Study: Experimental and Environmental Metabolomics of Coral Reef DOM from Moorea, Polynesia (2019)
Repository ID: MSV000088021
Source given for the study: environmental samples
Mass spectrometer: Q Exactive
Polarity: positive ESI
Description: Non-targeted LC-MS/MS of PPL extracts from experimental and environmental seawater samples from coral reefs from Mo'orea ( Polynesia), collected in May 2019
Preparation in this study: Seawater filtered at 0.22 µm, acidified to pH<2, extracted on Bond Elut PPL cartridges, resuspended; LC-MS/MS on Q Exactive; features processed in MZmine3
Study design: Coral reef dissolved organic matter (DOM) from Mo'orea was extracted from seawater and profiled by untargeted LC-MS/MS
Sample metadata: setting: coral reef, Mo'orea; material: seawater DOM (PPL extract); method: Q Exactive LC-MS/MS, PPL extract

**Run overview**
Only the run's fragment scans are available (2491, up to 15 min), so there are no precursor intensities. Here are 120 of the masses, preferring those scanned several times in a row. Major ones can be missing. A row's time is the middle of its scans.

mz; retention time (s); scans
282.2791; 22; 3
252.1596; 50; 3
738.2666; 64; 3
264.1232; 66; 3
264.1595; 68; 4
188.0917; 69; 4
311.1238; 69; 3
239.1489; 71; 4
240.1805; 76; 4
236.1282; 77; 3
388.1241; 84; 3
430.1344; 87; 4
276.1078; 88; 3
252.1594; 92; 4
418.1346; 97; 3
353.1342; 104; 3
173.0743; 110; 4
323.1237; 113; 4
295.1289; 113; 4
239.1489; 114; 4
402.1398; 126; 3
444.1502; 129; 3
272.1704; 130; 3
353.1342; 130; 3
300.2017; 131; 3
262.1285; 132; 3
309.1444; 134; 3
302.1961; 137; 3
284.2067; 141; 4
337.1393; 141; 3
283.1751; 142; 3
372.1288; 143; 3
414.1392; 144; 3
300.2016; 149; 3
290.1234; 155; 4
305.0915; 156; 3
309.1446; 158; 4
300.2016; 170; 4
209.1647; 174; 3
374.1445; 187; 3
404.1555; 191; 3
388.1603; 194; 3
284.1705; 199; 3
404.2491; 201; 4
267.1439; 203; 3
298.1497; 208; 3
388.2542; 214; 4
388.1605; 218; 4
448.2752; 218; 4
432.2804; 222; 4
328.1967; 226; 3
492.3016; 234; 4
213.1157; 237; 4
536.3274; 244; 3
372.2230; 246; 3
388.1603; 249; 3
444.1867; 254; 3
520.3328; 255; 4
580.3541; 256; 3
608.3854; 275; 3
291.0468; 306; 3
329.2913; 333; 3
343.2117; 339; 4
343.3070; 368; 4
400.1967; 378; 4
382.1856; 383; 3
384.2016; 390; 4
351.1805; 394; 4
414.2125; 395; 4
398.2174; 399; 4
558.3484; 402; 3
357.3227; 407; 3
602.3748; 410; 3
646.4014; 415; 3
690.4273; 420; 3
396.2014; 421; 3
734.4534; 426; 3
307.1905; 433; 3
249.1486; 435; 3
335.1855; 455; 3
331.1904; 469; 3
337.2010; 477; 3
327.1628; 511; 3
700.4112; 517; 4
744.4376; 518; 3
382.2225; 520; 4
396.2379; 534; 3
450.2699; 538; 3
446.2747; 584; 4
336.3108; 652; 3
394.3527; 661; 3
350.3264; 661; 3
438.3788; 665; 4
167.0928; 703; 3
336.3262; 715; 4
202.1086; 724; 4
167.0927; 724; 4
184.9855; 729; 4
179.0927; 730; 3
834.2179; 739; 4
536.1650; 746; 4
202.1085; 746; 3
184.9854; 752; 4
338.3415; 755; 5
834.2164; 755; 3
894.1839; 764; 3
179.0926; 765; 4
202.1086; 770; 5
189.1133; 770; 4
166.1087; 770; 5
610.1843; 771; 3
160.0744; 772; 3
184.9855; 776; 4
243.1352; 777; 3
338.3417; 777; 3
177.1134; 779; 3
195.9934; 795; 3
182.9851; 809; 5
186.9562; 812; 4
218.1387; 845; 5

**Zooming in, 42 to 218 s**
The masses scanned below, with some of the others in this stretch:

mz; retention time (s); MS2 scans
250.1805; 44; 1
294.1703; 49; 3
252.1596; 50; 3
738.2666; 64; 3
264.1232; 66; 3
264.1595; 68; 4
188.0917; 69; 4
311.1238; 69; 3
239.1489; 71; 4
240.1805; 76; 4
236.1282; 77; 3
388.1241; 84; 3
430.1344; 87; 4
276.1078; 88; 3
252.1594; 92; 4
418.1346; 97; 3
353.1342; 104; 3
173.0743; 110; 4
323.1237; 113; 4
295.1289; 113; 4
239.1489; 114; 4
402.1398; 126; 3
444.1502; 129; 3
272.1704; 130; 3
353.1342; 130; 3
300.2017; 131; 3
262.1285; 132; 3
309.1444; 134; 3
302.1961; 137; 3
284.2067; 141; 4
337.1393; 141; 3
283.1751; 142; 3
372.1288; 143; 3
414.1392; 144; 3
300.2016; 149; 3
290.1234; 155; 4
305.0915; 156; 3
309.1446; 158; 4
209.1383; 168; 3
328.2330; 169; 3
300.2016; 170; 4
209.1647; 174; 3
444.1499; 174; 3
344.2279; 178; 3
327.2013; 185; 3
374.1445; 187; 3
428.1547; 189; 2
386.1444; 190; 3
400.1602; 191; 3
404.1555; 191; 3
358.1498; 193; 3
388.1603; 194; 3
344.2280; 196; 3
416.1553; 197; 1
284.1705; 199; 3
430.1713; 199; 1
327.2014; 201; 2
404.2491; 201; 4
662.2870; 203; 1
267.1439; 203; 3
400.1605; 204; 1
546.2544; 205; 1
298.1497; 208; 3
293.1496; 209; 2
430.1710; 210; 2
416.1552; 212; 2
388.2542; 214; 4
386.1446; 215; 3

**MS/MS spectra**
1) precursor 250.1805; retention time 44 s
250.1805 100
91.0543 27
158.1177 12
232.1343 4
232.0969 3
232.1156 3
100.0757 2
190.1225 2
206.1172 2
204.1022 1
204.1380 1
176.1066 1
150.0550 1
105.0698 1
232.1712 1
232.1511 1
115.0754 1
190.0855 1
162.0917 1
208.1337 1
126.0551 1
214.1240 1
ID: C15H24NO2+; most likely C15H24NO2 as [M]+. No structure assigned.
Possible structures (probability): C[N+](C)(CCCCCC(=O)O)Cc1ccccc1 as [M]+ (in silico) (0.21); 8-(benzylamino)octanoic acid, O=C(O)CCCCCCCNCc1ccccc1 as [M+H]+ (0.03); something else (0.76)
Fragment ions: 250.1805: precursor; 206.1172: C12H16NO2+ (C3H8 lost); 204.1380: C13H18NO+ (C2H6O lost); 190.1225: C12H16NO+ (C3H8O lost); 176.1066: C11H14NO+ (C4H10O lost); 158.1177: C8H16NO2+ (C7H8 lost); 100.0757: C5H10NO+ (C10H14O lost); 91.0543: C7H7+ (C8H17NO2 lost)

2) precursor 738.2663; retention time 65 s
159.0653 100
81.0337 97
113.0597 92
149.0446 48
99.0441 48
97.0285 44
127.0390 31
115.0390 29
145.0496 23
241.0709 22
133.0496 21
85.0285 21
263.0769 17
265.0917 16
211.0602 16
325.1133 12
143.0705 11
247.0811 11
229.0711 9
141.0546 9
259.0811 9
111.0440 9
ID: C27H48NO22+; most likely C27H44O22 as [M+NH4]+. No structure assigned.
Fragment ions: 325.1133: C12H21O10+; 265.0917: C10H17O8+; 263.0769: C10H15O8+; 259.0811: C11H15O7+; 247.0811: C10H15O7+; 241.0709: C11H13O6+; 229.0711: C10H13O6+; 211.0602: C10H11O5+; 159.0653: C7H11O4+; 149.0446: C5H9O5+; 145.0496: C6H9O4+; 143.0705: C7H11O3+; 141.0546: C7H9O3+; 133.0496: C5H9O4+; 127.0390: C6H7O3+; 115.0390: C5H7O3+; 113.0597: C6H9O2+; 111.0440: C6H7O2+; 99.0441: C5H7O2+; 97.0285: C5H5O2+; 85.0285: C4H5O2+; 81.0337: C5H5O+

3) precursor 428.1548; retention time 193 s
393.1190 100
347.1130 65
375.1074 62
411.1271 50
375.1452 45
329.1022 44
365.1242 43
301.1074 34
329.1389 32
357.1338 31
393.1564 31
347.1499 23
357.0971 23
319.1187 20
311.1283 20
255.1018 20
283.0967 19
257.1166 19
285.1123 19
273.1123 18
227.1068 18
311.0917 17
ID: C19H26NO10+; most likely C19H22O10 as [M+NH4]+. No structure assigned.
Fragment ions: 393.1190: C19H21O9+ (H2O + NH3 lost); 375.1074: C19H19O8+ (2 H2O + NH3 lost); 365.1242: C18H21O8+ (CH5NO2 lost); 357.0971: C19H17O7+; 347.1130: C18H19O7+; 329.1022: C18H17O6+; 319.1187: C17H19O6+ (C2H7NO4 lost); 311.0917: C18H15O5+; 301.1074: C17H17O5+; 285.1123: C17H17O4+; 283.0967: C17H15O4+; 273.1123: C16H17O4+ (C3H9NO6 lost); 257.1166: C16H17O3+ (C3H9NO7 lost); 255.1018: C16H15O3+; 227.1068: C15H15O2+

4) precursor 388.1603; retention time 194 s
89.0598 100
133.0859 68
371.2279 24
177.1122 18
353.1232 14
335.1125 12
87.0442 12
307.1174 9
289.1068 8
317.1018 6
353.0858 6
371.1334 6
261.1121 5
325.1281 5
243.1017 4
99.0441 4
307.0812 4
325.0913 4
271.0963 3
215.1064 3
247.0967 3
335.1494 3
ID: C17H26NO9+; most likely C17H22O9 as [M+NH4]+. No structure assigned.
Fragment ions: 371.1334: C17H23O9+ (NH3 lost); 353.1232: C17H21O8+ (H2O + NH3 lost); 335.1125: C17H19O7+ (2 H2O + NH3 lost); 325.1281: C16H21O7+ (CH5NO2 lost); 317.1018: C17H17O6+; 307.1174: C16H19O6+; 307.0812: C15H15O7+; 289.1068: C16H17O5+; 261.1121: C15H17O4+; 243.1017: C15H15O3+; 177.1122: C8H17O4+; 133.0859: C6H13O3+; 99.0441: C5H7O2+; 89.0598: C4H9O2+; 87.0442: C4H7O2+

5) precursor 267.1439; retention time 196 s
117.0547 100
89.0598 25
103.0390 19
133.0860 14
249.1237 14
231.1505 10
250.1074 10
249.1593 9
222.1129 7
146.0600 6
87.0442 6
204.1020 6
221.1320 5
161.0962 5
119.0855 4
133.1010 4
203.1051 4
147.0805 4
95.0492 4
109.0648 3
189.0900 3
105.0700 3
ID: C11H23O7+; most likely C11H22O7 as [M+H]+. No structure assigned. Likely class: Carboxylic acids and derivatives.
Possible structures for C11H22O7 [M+H]+ (probability): COC(=O)COCCOCCOCCOCCO (0.22); something else (0.78)
Fragment ions: 133.0860: C6H13O3+ (C5H10O4 lost); 119.0855: C9H11+; 117.0547: C5H9O3+ (C6H14O4 lost); 103.0390: C4H7O3+ (C7H16O4 lost); 89.0598: C4H9O2+ (C7H14O5 lost); 87.0442: C4H7O2+ (C7H16O5 lost)

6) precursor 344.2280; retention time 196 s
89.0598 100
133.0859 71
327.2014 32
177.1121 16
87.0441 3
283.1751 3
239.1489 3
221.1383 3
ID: Best structure, with high confidence: heptaethylene glycol, OCCOCCOCCOCCOCCOCCOCCO (C14H30O8, [M+NH4]+). Likely class: Organooxygen compounds.
Possible structures for C14H30O8 [M+NH4]+ (probability): heptaethylene glycol, OCCOCCOCCOCCOCCOCCOCCO (0.96); something else (0.04)
Fragment ions: 327.2014: C14H31O8+ (NH3 lost); 177.1121: C8H17O4+ from *CCOCCOCCOCCO; 133.0859: C6H13O3+ from *CCOCCOCCO; 89.0598: C4H9O2+ from *CCOCCO

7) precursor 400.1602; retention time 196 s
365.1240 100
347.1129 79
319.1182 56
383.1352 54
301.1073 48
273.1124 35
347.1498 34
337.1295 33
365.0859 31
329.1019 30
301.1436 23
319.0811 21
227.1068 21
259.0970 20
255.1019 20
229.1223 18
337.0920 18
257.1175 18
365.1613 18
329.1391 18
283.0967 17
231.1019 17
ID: C18H26NO9+; most likely C18H22O9 as [M+NH4]+. No structure assigned.
Fragment ions: 365.1240: C18H21O8+ (H2O + NH3 lost); 347.1129: C18H19O7+ (2 H2O + NH3 lost); 337.1295: C17H21O7+ (CH5NO2 lost); 337.0920: C16H17O8+; 329.1019: C18H17O6+; 319.1182: C17H19O6+; 319.0811: C16H15O7+; 301.1073: C17H17O5+; 283.0967: C17H15O4+; 273.1124: C16H17O4+; 259.0970: C15H15O4+; 257.1175: C16H17O3+; 255.1019: C16H15O3+; 231.1019: C14H15O3+ (C4H11NO6 lost); 229.1223: C15H17O2+ (C3H9NO7 lost); 227.1068: C15H15O2+

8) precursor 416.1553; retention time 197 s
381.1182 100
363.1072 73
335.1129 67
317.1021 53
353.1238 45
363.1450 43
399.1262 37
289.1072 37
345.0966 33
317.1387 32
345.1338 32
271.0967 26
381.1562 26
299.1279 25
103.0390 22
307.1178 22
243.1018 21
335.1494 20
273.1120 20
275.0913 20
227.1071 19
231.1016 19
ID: C18H26NO10+; most likely C18H22O10 as [M+NH4]+. No structure assigned.
Fragment ions: 381.1182: C18H21O9+ (H2O + NH3 lost); 363.1072: C18H19O8+ (2 H2O + NH3 lost); 353.1238: C17H21O8+ (CH5NO2 lost); 345.0966: C18H17O7+; 335.1129: C17H19O7+; 317.1021: C17H17O6+; 307.1178: C16H19O6+ (C2H7NO4 lost); 289.1072: C16H17O5+; 275.0913: C15H15O5+; 273.1120: C16H17O4+; 271.0967: C16H15O4+; 243.1018: C15H15O3+; 231.1016: C14H15O3+ (C4H11NO7 lost); 227.1071: C15H15O2+; 103.0390: C4H7O3+

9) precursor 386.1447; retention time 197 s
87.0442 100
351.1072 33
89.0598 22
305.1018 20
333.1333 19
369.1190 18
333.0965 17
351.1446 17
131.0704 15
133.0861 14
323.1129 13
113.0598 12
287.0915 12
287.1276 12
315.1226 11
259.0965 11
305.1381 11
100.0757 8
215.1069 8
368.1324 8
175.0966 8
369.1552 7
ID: Ion formula C17H24NO9+; adduct and structure open.
Fragment ions: 369.1190: C17H21O9+ (NH3 lost); 351.1072: C17H19O8+ (H2O + NH3 lost); 333.0965: C17H17O7+ (2 H2O + NH3 lost); 323.1129: C16H19O7+ (CH5NO2 lost); 305.1018: C16H17O6+; 287.0915: C16H15O5+; 259.0965: C15H15O4+; 215.1069: C14H15O2+ (C3H9NO7 lost); 175.0966: C8H15O4+; 133.0861: C6H13O3+; 131.0704: C6H11O3+; 113.0598: C6H9O2+; 89.0598: C4H9O2+; 87.0442: C4H7O2+

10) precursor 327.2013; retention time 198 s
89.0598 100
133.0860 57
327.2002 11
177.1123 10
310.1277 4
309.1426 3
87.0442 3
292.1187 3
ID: Elutes with scan 6, and together they fit one molecule, C14H30O8, as [M+NH4]+ there and [M+H]+ here. Likely heptaethylene glycol, OCCOCCOCCOCCOCCOCCOCCO or a close isomer (C14H30O8, [M+H]+).
Possible structures for C14H30O8 [M+H]+ (probability): heptaethylene glycol, OCCOCCOCCOCCOCCOCCOCCO (0.14); something else (0.86)
Fragment ions: 327.2002: precursor; 177.1123: C8H17O4+ (C6H14O4 lost); 133.0860: C6H13O3+ (C8H18O5 lost); 89.0598: C4H9O2+

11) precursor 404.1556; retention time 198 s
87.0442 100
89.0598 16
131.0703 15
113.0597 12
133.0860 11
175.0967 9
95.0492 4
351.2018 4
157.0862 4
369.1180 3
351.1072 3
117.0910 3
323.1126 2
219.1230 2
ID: Tentative composition C17H26NO10+.
Fragment ions: 175.0967: C8H15O4+; 133.0860: C6H13O3+; 131.0703: C6H11O3+; 113.0597: C6H9O2+; 89.0598: C4H9O2+; 87.0442: C4H7O2+

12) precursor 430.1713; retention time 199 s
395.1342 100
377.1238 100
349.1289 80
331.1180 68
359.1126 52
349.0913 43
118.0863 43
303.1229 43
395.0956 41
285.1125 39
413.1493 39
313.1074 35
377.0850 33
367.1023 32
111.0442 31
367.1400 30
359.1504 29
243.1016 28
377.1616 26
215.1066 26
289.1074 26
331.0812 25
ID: Ion formula C19H28NO10+; adduct and structure open.
Fragment ions: 395.1342: C19H23O9+ (H2O + NH3 lost); 377.1238: C19H21O8+ (2 H2O + NH3 lost); 367.1400: C18H23O8+ (CH5NO2 lost); 367.1023: C17H19O9+; 359.1126: C19H19O7+; 349.1289: C18H21O7+; 349.0913: C17H17O8+; 331.1180: C18H19O6+; 331.0812: C17H15O7+; 313.1074: C18H17O5+; 303.1229: C17H19O5+; 289.1074: C16H17O5+; 285.1125: C17H17O4+; 215.1066: C14H15O2+; 111.0442: C6H7O2+

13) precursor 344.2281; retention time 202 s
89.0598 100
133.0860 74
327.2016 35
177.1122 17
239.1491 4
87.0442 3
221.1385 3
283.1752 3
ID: Best structure, with high confidence: heptaethylene glycol, OCCOCCOCCOCCOCCOCCOCCO (C14H30O8, [M+NH4]+). Likely class: Organooxygen compounds.
Possible structures for C14H30O8 [M+NH4]+ (probability): heptaethylene glycol, OCCOCCOCCOCCOCCOCCOCCO (0.96); something else (0.04)
Fragment ions: 327.2016: C14H31O8+ (NH3 lost); 177.1122: C8H17O4+ from *CCOCCOCCOCCO; 133.0860: C6H13O3+ from *CCOCCOCCO; 89.0598: C4H9O2+ from *CCOCCO

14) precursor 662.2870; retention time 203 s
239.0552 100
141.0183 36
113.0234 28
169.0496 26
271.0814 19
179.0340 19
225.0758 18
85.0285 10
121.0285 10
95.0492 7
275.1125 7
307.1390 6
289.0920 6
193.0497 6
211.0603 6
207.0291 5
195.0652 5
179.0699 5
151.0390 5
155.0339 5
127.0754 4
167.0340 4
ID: C26H48NO18+; most likely C26H44O18 as [M+NH4]+. No structure assigned.
Fragment ions: 307.1390: C13H23O8+; 289.0920: C12H17O8+; 275.1125: C12H19O7+; 271.0814: C12H15O7+; 239.0552: C11H11O6+; 225.0758: C11H13O5+; 211.0603: C10H11O5+; 207.0291: C10H7O5+; 195.0652: C10H11O4+; 193.0497: C10H9O4+; 179.0699: C10H11O3+; 179.0340: C9H7O4+; 169.0496: C8H9O4+; 167.0340: C8H7O4+; 155.0339: C7H7O4+; 151.0390: C8H7O3+; 141.0183: C6H5O4+; 127.0754: C7H11O2+; 121.0285: C7H5O2+; 113.0234: C5H5O3+; 95.0492: C6H7O+; 85.0285: C4H5O2+

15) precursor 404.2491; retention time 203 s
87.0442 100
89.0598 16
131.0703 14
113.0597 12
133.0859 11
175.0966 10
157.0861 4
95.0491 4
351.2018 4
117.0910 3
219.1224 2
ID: Ion formula C16H38NO10+; adduct and structure open. This ion alone may not settle the call.
Fragment ions: 175.0966: C8H15O4+; 133.0859: C6H13O3+; 131.0703: C6H11O3+; 113.0597: C6H9O2+; 89.0598: C4H9O2+; 87.0442: C4H7O2+

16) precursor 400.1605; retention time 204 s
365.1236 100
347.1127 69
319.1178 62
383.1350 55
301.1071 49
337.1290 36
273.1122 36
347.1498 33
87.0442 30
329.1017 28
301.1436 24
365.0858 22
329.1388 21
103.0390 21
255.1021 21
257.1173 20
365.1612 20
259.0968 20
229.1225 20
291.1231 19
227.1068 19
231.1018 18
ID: Ion formula C18H26NO9+; adduct and structure open.
Fragment ions: 383.1350: C18H23O9+ (NH3 lost); 365.1236: C18H21O8+ (H2O + NH3 lost); 347.1127: C18H19O7+ (2 H2O + NH3 lost); 337.1290: C17H21O7+ (CH5NO2 lost); 329.1017: C18H17O6+; 319.1178: C17H19O6+; 301.1071: C17H17O5+; 291.1231: C16H19O5+ (C2H7NO4 lost); 273.1122: C16H17O4+; 259.0968: C15H15O4+; 257.1173: C16H17O3+; 255.1021: C16H15O3+; 231.1018: C14H15O3+ (C4H11NO6 lost); 229.1225: C15H17O2+ (C3H9NO7 lost); 227.1068: C15H15O2+; 103.0390: C4H7O3+; 87.0442: C4H7O2+

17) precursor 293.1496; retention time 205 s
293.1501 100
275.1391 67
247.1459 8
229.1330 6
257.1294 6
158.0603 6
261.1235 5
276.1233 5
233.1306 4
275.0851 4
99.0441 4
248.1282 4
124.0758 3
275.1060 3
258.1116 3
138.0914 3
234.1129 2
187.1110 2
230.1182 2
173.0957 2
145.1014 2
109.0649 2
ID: Ion formula C15H21N2O4+; adduct and structure open.
Fragment ions: 293.1501: precursor; 276.1233: C15H18NO4+ (NH3 lost); 275.1391: C15H19N2O3+ (H2O lost); 261.1235: C14H17N2O3+ (CH4O lost); 258.1116: C15H16NO3+ (H2O + NH3 lost); 257.1294: C15H17N2O2+ (2 H2O lost); 248.1282: C14H18NO3+ (CH3NO lost); 229.1330: C14H17N2O+ (CH2O2 + H2O lost); 158.0603: C10H8NO+ (C5H13NO3 lost); 138.0914: C8H12NO+ (C7H9NO3 lost); 124.0758: C7H10NO+ (C8H11NO3 lost); 99.0441: C5H7O2+ (C10H14N2O2 lost)

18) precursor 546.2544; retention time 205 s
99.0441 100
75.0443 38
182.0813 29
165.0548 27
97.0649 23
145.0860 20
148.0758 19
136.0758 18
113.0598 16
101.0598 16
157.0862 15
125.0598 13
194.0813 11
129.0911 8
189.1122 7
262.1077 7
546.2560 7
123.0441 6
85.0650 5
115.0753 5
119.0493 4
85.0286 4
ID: Ion formula C25H40NO12+; adduct and structure open. Likely class: Carboxylic acids and derivatives.
Fragment ions: 546.2560: precursor; 262.1077: C14H16NO4+; 194.0813: C10H12NO3+; 189.1122: C9H17O4+; 182.0813: C9H12NO3+; 165.0548: C9H9O3+; 157.0862: C8H13O3+; 148.0758: C9H10NO+; 145.0860: C7H13O3+; 136.0758: C8H10NO+; 129.0911: C7H13O2+; 125.0598: C7H9O2+; 123.0441: C7H7O2+; 119.0493: C8H7O+; 115.0753: C6H11O2+; 113.0598: C6H9O2+; 101.0598: C5H9O2+; 99.0441: C5H7O2+; 97.0649: C6H9O+; 85.0650: C5H9O+; 85.0286: C4H5O2+; 75.0443: C3H7O2+

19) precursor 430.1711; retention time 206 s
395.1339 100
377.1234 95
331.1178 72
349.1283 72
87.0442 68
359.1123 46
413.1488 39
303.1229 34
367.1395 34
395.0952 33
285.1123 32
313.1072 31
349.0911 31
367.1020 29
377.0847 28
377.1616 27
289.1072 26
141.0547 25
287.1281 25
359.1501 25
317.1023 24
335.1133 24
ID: C19H28NO10+; most likely C19H24O10 as [M+NH4]+. No structure assigned.
Fragment ions: 395.1339: C19H23O9+ (H2O + NH3 lost); 377.1234: C19H21O8+ (2 H2O + NH3 lost); 367.1395: C18H23O8+ (CH5NO2 lost); 367.1020: C17H19O9+; 359.1123: C19H19O7+; 349.1283: C18H21O7+; 349.0911: C17H17O8+; 335.1133: C17H19O7+; 331.1178: C18H19O6+; 317.1023: C17H17O6+; 313.1072: C18H17O5+; 303.1229: C17H19O5+; 289.1072: C16H17O5+; 287.1281: C17H19O4+; 285.1123: C17H17O4+; 141.0547: C7H9O3+; 87.0442: C4H7O2+

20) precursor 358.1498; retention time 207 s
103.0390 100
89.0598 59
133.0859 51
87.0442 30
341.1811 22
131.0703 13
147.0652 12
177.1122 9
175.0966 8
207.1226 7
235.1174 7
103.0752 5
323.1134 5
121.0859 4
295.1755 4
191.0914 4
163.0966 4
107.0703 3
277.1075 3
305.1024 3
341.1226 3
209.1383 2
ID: C16H24NO8+; most likely C16H20O8 as [M+NH4]+. No structure assigned.
Fragment ions: 323.1134: C16H19O7+ (H2O + NH3 lost); 235.1174: C10H19O6+ (C6H5NO2 lost); 207.1226: C9H19O5+ (C7H5NO3 lost); 191.0914: C8H15O5+ (C8H9NO3 lost); 177.1122: C8H17O4+ (C8H7NO4 lost); 175.0966: C8H15O4+ (C8H9NO4 lost); 147.0652: C6H11O4+; 133.0859: C6H13O3+; 131.0703: C6H11O3+; 121.0859: C5H13O3+; 103.0752: C5H11O2+; 103.0390: C4H7O3+; 89.0598: C4H9O2+; 87.0442: C4H7O2+

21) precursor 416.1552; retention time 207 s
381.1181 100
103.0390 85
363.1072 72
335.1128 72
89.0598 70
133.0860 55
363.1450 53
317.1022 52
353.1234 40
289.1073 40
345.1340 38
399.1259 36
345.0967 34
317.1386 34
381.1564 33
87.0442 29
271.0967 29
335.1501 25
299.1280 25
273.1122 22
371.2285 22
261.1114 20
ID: C18H26NO10+; most likely C18H22O10 as [M+NH4]+. No structure assigned.
Fragment ions: 381.1181: C18H21O9+ (H2O + NH3 lost); 363.1072: C18H19O8+ (2 H2O + NH3 lost); 353.1234: C17H21O8+ (CH5NO2 lost); 345.0967: C18H17O7+; 335.1128: C17H19O7+; 317.1022: C17H17O6+; 289.1073: C16H17O5+; 273.1122: C16H17O4+; 271.0967: C16H15O4+; 261.1114: C15H17O4+ (C3H9NO6 lost); 133.0860: C6H13O3+; 103.0390: C4H7O3+; 89.0598: C4H9O2+; 87.0442: C4H7O2+

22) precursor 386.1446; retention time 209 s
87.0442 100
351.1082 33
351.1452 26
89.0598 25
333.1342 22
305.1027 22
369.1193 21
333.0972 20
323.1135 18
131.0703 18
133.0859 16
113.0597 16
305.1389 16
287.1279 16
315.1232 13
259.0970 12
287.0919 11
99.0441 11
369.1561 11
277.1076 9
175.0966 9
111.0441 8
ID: Ion formula C17H24NO9+; adduct and structure open.
Fragment ions: 369.1193: C17H21O9+ (NH3 lost); 351.1082: C17H19O8+ (H2O + NH3 lost); 333.0972: C17H17O7+ (2 H2O + NH3 lost); 323.1135: C16H19O7+ (CH5NO2 lost); 305.1027: C16H17O6+; 287.0919: C16H15O5+; 277.1076: C15H17O5+ (C2H7NO4 lost); 259.0970: C15H15O4+; 175.0966: C8H15O4+; 133.0859: C6H13O3+; 131.0703: C6H11O3+; 113.0597: C6H9O2+; 111.0441: C6H7O2+; 99.0441: C5H7O2+; 89.0598: C4H9O2+; 87.0442: C4H7O2+

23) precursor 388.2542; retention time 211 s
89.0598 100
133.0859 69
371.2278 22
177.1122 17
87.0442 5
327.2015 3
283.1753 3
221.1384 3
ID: Best structure, with high confidence: Octaethylene glycol, OCCOCCOCCOCCOCCOCCOCCOCCO (C16H34O9, [M+NH4]+). Likely class: Organooxygen compounds.
Possible structures for C16H34O9 [M+NH4]+ (probability): Octaethylene glycol, OCCOCCOCCOCCOCCOCCOCCOCCO (0.91); something else (0.09)
Fragment ions: 371.2278: C16H35O9+ (NH3 lost); 177.1122: C8H17O4+ from *CCOCCOCCOCCO; 133.0859: C6H13O3+ from *CCOCCOCCO; 89.0598: C4H9O2+ from *CCOCCO; 87.0442: C4H7O2+

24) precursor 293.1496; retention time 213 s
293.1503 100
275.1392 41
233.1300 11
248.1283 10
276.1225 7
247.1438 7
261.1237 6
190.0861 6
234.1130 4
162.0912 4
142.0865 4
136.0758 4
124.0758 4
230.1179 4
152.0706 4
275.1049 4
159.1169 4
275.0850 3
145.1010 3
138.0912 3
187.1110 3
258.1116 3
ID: Ion formula C15H21N2O4+; adduct and structure open.
Fragment ions: 293.1503: precursor; 276.1225: C15H18NO4+ (NH3 lost); 275.1392: C15H19N2O3+ (H2O lost); 261.1237: C14H17N2O3+ (CH4O lost); 258.1116: C15H16NO3+ (H2O + NH3 lost); 248.1283: C14H18NO3+ (CH3NO lost); 247.1438: C14H19N2O2+ (CH2O2 lost); 234.1130: C13H16NO3+ (C2H5NO lost); 230.1179: C14H16NO2+ (CH5NO2 lost); 190.0861: C11H12NO2+ (C4H9NO2 lost); 187.1110: C13H15O+ (C2H6N2O3 lost); 162.0912: C10H12NO+ (C5H9NO3 lost); 159.1169: C12H15+ (C3H6N2O4 lost); 152.0706: C8H10NO2+ (C7H11NO2 lost); 145.1010: C11H13+ (C4H8N2O4 lost); 142.0865: C7H12NO2+ (C8H9NO2 lost); 138.0912: C8H12NO+ (C7H9NO3 lost); 136.0758: C8H10NO+ (C7H11NO3 lost); 124.0758: C7H10NO+ (C8H11NO3 lost)

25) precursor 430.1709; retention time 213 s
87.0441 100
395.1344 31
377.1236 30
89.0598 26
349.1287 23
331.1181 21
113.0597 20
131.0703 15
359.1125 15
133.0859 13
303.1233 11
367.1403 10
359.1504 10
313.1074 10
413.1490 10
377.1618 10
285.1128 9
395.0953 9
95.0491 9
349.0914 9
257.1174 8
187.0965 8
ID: C19H28NO10+; most likely C19H24O10 as [M+NH4]+. No structure assigned.
Fragment ions: 395.1344: C19H23O9+ (H2O + NH3 lost); 377.1236: C19H21O8+ (2 H2O + NH3 lost); 359.1125: C19H19O7+; 349.1287: C18H21O7+; 349.0914: C17H17O8+; 331.1181: C18H19O6+; 313.1074: C18H17O5+; 303.1233: C17H19O5+; 285.1128: C17H17O4+; 257.1174: C16H17O3+; 187.0965: C9H15O4+; 133.0859: C6H13O3+; 131.0703: C6H11O3+; 113.0597: C6H9O2+; 95.0491: C6H7O+; 89.0598: C4H9O2+; 87.0441: C4H7O2+

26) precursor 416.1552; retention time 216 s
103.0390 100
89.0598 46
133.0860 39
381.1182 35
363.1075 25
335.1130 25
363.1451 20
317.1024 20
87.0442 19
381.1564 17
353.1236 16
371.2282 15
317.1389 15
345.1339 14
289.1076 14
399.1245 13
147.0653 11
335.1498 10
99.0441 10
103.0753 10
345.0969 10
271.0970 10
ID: C18H26NO10+; most likely C18H22O10 as [M+NH4]+. No structure assigned.
Fragment ions: 381.1182: C18H21O9+ (H2O + NH3 lost); 363.1075: C18H19O8+ (2 H2O + NH3 lost); 353.1236: C17H21O8+ (CH5NO2 lost); 345.0969: C18H17O7+; 335.1130: C17H19O7+; 317.1024: C17H17O6+; 289.1076: C16H17O5+; 271.0970: C16H15O4+; 147.0653: C6H11O4+; 133.0860: C6H13O3+; 103.0753: C5H11O2+; 103.0390: C4H7O3+; 99.0441: C5H7O2+; 89.0598: C4H9O2+; 87.0442: C4H7O2+

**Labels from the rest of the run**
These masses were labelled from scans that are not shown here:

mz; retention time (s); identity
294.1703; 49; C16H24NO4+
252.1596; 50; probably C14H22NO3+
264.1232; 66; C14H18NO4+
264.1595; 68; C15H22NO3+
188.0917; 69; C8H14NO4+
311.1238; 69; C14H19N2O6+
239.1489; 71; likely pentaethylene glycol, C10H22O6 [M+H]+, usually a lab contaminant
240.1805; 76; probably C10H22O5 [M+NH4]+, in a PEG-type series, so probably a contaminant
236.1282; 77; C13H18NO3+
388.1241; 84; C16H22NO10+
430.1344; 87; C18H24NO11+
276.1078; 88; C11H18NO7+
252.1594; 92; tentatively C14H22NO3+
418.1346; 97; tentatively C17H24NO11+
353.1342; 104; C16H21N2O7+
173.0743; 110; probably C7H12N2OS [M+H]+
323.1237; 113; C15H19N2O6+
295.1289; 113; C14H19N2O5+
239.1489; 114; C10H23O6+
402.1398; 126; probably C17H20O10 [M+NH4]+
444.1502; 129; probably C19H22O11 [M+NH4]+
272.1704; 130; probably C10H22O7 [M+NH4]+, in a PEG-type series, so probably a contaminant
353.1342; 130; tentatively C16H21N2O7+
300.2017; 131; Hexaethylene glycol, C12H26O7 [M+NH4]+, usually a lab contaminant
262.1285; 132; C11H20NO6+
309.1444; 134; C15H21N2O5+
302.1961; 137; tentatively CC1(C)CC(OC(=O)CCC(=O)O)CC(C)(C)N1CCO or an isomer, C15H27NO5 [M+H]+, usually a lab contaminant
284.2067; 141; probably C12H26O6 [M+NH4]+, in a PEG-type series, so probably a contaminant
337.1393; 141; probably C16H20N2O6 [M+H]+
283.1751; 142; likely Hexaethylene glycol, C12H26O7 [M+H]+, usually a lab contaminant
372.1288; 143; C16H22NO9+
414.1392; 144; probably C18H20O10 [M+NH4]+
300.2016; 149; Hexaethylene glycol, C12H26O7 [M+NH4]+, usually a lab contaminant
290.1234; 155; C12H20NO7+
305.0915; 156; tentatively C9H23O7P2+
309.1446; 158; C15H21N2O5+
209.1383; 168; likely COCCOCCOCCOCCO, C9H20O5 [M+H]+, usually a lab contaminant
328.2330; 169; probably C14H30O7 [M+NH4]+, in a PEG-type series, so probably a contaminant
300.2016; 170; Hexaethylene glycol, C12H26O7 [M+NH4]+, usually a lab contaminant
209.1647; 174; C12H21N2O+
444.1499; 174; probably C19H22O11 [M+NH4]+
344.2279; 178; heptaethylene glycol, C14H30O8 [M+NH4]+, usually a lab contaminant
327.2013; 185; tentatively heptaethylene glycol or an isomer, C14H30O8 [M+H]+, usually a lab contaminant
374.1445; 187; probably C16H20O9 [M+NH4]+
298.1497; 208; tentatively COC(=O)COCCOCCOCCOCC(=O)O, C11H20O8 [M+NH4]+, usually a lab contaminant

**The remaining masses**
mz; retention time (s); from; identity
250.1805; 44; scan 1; probably C15H24NO2 [M]+
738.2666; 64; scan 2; probably C27H44O22 [M+NH4]+
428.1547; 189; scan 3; probably C19H22O10 [M+NH4]+
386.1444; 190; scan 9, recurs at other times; C17H24NO9+ (perhaps background, or a peak's tail)
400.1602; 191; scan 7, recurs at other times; probably C18H22O9 [M+NH4]+ (perhaps background, or a peak's tail)
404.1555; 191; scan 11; tentatively C17H26NO10+
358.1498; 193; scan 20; probably C16H20O8 [M+NH4]+
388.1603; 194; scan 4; probably C17H22O9 [M+NH4]+
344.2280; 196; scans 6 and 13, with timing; probably [M+NH4]+ of the molecule that gives 327.2014 (likely heptaethylene glycol or an isomer), usually a lab contaminant
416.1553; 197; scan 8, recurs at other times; probably C18H22O10 [M+NH4]+ (perhaps background, or a peak's tail)
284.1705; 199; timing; probably [M+NH4]+ of the molecule that gives 267.1439 (C11H22O7)
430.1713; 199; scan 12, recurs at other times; C19H28NO10+ (perhaps background, or a peak's tail)
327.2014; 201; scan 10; likely heptaethylene glycol or an isomer, C14H30O8 [M+H]+, usually a lab contaminant
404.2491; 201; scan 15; probably C16H38NO10+, in a PEG-type series, so probably a contaminant
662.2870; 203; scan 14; probably C26H44O18 [M+NH4]+
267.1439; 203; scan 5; probably C11H22O7 [M+H]+
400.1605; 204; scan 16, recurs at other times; C18H26NO9+ (perhaps background, or a peak's tail)
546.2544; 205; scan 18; C25H40NO12+
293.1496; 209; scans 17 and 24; C15H21N2O4+
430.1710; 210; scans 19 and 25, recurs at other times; probably C19H24O10 [M+NH4]+ (perhaps background, or a peak's tail)
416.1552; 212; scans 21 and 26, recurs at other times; probably C18H22O10 [M+NH4]+ (perhaps background, or a peak's tail)
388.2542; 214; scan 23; Octaethylene glycol, C16H34O9 [M+NH4]+, usually a lab contaminant
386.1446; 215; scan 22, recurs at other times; C17H24NO9+ (perhaps background, or a peak's tail)

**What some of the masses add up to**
- At 201 s, 2 masses probably come from one molecule, likely heptaethylene glycol or an isomer (C14H30O8), usually a lab contaminant: 327.2014 [M+H]+ and 344.2280 [M+NH4]+.
- At 203 s, 2 masses probably come from one molecule, C11H22O7: 267.1439 [M+H]+ and 284.1705 [M+NH4]+.